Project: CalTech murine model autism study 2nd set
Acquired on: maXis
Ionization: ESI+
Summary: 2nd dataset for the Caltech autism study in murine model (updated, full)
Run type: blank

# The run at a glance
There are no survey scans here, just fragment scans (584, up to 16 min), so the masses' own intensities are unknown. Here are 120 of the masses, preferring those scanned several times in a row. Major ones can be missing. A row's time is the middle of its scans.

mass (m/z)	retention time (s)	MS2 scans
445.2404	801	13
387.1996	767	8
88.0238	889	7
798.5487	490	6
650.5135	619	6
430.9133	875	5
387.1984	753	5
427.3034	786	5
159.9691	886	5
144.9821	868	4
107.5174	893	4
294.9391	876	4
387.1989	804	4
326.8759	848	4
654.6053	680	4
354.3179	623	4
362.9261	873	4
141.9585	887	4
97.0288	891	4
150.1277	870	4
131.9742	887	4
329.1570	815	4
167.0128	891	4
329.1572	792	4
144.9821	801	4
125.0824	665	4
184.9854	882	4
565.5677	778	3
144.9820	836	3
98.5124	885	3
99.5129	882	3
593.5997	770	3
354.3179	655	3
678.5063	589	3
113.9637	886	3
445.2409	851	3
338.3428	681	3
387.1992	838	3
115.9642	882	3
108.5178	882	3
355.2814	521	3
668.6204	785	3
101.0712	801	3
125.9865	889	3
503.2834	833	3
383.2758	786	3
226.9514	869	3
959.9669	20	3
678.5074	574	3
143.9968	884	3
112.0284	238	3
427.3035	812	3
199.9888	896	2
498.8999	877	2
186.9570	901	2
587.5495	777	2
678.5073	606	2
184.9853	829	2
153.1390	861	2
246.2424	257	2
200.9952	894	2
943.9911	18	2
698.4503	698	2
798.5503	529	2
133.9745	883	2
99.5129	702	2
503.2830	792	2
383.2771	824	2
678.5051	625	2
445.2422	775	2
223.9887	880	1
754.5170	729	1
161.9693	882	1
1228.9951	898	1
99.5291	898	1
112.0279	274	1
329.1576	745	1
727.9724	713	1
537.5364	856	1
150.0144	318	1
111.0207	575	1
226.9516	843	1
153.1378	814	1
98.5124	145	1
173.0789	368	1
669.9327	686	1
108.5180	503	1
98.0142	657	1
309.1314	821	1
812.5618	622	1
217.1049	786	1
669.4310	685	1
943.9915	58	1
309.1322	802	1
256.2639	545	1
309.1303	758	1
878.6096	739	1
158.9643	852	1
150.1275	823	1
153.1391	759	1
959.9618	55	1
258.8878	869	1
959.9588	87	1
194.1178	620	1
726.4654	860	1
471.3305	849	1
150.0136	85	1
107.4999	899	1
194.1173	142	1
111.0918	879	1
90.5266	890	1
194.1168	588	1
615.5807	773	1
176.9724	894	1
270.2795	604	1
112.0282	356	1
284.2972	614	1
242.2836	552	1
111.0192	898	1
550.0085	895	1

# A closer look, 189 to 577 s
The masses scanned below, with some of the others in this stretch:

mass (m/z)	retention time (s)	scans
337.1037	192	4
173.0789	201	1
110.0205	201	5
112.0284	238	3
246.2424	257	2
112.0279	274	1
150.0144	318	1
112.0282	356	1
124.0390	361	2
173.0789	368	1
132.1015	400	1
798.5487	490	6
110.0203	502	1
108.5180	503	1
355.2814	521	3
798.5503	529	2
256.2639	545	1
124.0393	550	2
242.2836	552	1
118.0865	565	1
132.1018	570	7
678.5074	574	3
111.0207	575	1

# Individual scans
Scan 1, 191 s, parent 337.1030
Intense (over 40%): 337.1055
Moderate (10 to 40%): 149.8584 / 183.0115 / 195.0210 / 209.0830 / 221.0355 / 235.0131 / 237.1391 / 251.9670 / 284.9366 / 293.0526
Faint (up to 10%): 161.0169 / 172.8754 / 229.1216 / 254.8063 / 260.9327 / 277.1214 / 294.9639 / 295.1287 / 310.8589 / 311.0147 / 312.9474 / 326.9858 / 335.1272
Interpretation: Ion formula probably C18H18NaO5+. Another ion of the same compound would help confirm this.

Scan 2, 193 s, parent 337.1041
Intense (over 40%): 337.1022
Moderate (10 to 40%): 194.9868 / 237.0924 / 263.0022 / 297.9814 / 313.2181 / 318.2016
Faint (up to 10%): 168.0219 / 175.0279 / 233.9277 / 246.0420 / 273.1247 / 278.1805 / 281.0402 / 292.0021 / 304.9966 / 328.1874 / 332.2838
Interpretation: Composition C18H18NaO5+; not identified further. Another ion of the same compound would help confirm this.

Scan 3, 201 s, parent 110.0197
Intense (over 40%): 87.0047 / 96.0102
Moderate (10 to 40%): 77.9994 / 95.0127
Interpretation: Likely inorganic or metal-containing ion. A better scan would help confirm this.

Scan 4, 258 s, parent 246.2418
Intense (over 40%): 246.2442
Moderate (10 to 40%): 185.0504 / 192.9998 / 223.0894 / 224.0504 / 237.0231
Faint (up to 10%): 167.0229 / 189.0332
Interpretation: Ion formula probably C14H32NO2+. A better scan would help confirm this.

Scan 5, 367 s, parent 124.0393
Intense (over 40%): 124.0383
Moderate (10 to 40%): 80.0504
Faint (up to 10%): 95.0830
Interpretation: Ion formula probably C6H6NO2+. A better scan would help confirm this.
Fragment ions:
  80.0504: C5H6N+ loss of CO2
  124.0383: C6H6NO2+ (precursor)

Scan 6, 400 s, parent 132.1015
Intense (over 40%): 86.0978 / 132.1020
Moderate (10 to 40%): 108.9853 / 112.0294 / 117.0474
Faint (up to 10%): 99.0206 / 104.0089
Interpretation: Likely formula C6H13NO2 ([M+H]+, ion C6H14NO2+). Class: Carboxylic acids and derivatives.
Structure candidates for C6H13NO2 [M+H]+, most likely first:
  13% Isoleucine, CCC(C)C(N)C(=O)O
  5% Leucine, CC(C)CC(N)C(=O)O
  82% something else
Fragment ions:
  86.0978: C5H12N+ loss of CH2O2
  132.1020: C6H14NO2+ (precursor)

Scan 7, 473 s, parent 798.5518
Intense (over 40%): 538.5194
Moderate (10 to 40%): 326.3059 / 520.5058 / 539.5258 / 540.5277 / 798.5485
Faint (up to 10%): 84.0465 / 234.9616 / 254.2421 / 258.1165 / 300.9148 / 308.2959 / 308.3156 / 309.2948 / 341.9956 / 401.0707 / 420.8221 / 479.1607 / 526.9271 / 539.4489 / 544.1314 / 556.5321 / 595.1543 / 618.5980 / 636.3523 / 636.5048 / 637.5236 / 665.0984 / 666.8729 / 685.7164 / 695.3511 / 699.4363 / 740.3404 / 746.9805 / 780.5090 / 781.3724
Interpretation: Likely the lipid PI-Cer 34:0;O3 (C40H80NO12P, [M+H]+).
Fragment ions:
  308.2959: C20H38NO+
  326.3059: C20H40NO2+
  520.5058: C34H66NO2+
  538.5194: C34H68NO3+
  556.5321: C34H70NO4+
  636.5048: C34H70NO9+ loss of C6H11O3P
  798.5485: C40H81NO12P+ (precursor)

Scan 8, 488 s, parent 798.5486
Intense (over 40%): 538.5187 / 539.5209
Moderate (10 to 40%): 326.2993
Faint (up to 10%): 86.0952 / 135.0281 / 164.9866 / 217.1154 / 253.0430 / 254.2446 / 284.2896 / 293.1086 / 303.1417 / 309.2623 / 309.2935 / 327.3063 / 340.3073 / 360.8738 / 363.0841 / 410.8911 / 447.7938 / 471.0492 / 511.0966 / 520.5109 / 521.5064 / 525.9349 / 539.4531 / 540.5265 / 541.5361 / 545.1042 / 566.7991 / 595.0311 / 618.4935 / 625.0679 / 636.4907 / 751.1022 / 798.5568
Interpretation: Likely the lipid PI-Cer 34:0;O3 (C40H80NO12P, [M+H]+).
Fragment ions:
  520.5109: C34H66NO2+
  538.5187: C34H68NO3+
  541.5361: C38H69O+
  798.5568: C40H81NO12P+ (precursor)

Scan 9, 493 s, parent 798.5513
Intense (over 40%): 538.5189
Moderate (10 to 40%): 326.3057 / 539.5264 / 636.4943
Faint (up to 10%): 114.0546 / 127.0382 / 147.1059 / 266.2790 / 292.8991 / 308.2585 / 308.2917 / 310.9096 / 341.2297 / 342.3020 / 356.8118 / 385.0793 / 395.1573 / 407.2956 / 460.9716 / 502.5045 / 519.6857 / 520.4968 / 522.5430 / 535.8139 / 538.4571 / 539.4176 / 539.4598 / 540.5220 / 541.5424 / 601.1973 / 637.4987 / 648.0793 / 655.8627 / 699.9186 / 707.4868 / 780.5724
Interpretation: Tentatively the lipid PI-Cer 34:0;O3 (C40H80NO12P, [M+H]+).
Fragment ions:
  326.3057: C20H40NO2+
  538.4571: C29H65NO5P+
  538.5189: C34H68NO3+
  636.4943: C34H71NO7P+ loss of C6H10O5

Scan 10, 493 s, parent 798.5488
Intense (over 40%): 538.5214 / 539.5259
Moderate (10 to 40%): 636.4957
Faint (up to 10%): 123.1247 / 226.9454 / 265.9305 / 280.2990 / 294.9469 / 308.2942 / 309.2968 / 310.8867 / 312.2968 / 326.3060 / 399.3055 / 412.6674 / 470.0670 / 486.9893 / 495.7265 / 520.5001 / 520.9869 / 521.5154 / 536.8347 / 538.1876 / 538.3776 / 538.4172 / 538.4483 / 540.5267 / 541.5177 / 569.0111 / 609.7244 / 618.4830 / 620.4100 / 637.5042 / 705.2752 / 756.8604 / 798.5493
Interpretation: Tentatively the lipid PI-Cer 34:0;O3 (C40H80NO12P, [M+H]+).
Fragment ions:
  280.2990: C19H38N+
  308.2942: C20H38NO+
  326.3060: C20H40NO2+
  538.4483: C32H60NO5+
  538.5214: C34H68NO3+
  541.5177: C34H69O4+
  636.4957: C34H71NO7P+ loss of C6H10O5
  637.5042: C38H69O7+
  798.5493: C40H81NO12P+ (precursor)

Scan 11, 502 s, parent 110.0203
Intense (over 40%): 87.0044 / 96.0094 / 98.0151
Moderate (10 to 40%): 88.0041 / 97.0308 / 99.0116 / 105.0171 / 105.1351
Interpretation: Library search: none. No confident formula.

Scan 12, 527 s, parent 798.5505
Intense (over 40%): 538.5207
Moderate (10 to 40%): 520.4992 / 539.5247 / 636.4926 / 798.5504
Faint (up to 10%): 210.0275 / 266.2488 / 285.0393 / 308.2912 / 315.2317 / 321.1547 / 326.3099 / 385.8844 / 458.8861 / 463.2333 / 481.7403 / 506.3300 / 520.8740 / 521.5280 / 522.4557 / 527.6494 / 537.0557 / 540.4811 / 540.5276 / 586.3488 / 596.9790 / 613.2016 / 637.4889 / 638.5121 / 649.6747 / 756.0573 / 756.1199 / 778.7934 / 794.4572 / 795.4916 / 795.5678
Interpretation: Likely formula C40H80NO12P ([M+H]+, ion C40H81NO12P+). Class: Sphingolipids.
Fragment ions:
  538.5207: C34H68NO3+
  636.4926: C34H71NO7P+ loss of C6H10O5
  798.5504: C40H81NO12P+ (precursor)

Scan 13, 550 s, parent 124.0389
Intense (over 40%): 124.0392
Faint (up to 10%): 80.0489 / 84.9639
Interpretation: Ion formula probably C6H6NO2+. A better scan would help confirm this.

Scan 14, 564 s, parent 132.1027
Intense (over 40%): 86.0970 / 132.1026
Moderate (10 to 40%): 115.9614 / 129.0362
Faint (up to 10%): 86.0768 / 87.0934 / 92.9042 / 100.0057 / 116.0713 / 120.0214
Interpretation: Likely formula C6H13NO2 ([M+H]+, ion C6H14NO2+). Class: Carboxylic acids and derivatives.
Structure candidates for C6H13NO2 [M+H]+, most likely first:
  10% Leucine, CC(C)CC(N)C(=O)O
  90% something else
Fragment ions:
  86.0970: C5H12N+ loss of CH2O2
  116.0713: C5H10NO2+ loss of CH4
  132.1026: C6H14NO2+ (precursor)

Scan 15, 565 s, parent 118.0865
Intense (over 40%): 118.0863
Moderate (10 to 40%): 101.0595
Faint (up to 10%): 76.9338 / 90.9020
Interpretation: Composition C5H12NO2+; not identified further.
Fragment ions:
  101.0595: C5H9O2+ loss of NH3
  118.0863: C5H12NO2+ (precursor)

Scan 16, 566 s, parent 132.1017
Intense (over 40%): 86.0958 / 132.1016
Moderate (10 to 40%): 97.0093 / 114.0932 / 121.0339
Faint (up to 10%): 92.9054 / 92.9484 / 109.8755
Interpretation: Likely formula C6H13NO2 ([M+H]+, ion C6H14NO2+).
Structure candidates for C6H13NO2 [M+H]+, most likely first:
  45% Leucine, CC(C)CC(N)C(=O)O
  55% something else
Fragment ions:
  86.0958: C5H12N+ loss of CH2O2
  132.1016: C6H14NO2+ (precursor)

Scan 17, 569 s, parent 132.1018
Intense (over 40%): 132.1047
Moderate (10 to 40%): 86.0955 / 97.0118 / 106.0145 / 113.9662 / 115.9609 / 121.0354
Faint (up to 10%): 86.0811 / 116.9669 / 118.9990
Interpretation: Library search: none. No confident formula. Losses from the precursor: CH2O2 to 86.0955.

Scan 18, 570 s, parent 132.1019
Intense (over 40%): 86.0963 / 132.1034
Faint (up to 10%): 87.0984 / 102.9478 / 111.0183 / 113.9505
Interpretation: Likely formula C6H13NO2 ([M+H]+, ion C6H14NO2+). Class: Carboxylic acids and derivatives.
Structure candidates for C6H13NO2 [M+H]+, most likely first:
  36% Leucine, CC(C)CC(N)C(=O)O
  5% Isoleucine, CCC(C)C(N)C(=O)O
  59% something else
Fragment ions:
  86.0963: C5H12N+ loss of CH2O2
  132.1034: C6H14NO2+ (precursor)

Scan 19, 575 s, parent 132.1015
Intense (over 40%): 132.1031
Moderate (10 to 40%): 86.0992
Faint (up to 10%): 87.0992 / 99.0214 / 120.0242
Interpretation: Composition C6H14NO2+; not identified further.

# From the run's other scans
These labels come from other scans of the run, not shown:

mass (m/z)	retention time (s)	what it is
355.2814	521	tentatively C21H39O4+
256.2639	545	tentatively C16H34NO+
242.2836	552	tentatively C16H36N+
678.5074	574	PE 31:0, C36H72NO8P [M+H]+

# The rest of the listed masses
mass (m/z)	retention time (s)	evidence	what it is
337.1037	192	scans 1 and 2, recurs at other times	tentatively C18H18NaO5+ (perhaps background, or a peak's tail)
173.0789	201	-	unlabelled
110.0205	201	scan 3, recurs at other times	probably an inorganic or metal-containing ion (perhaps background, or a peak's tail)
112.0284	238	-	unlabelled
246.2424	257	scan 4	tentatively C14H32NO2+
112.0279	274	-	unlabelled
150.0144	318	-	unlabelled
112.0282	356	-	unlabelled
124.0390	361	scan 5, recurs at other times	tentatively C6H6NO2+ (perhaps background, or a peak's tail)
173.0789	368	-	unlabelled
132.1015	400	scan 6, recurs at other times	probably C6H13NO2 [M+H]+ (perhaps background, or a peak's tail)
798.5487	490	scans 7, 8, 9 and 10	likely PI-Cer 34:0;O3, C40H80NO12P [M+H]+
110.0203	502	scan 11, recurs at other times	unlabelled (perhaps background, or a peak's tail)
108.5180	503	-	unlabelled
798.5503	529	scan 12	probably C40H80NO12P [M+H]+
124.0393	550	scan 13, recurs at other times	tentatively C6H6NO2+ (perhaps background, or a peak's tail)
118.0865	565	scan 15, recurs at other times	C5H12NO2+ (perhaps background, or a peak's tail)
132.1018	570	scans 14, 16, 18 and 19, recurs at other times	probably C6H13NO2 [M+H]+ (perhaps background, or a peak's tail)
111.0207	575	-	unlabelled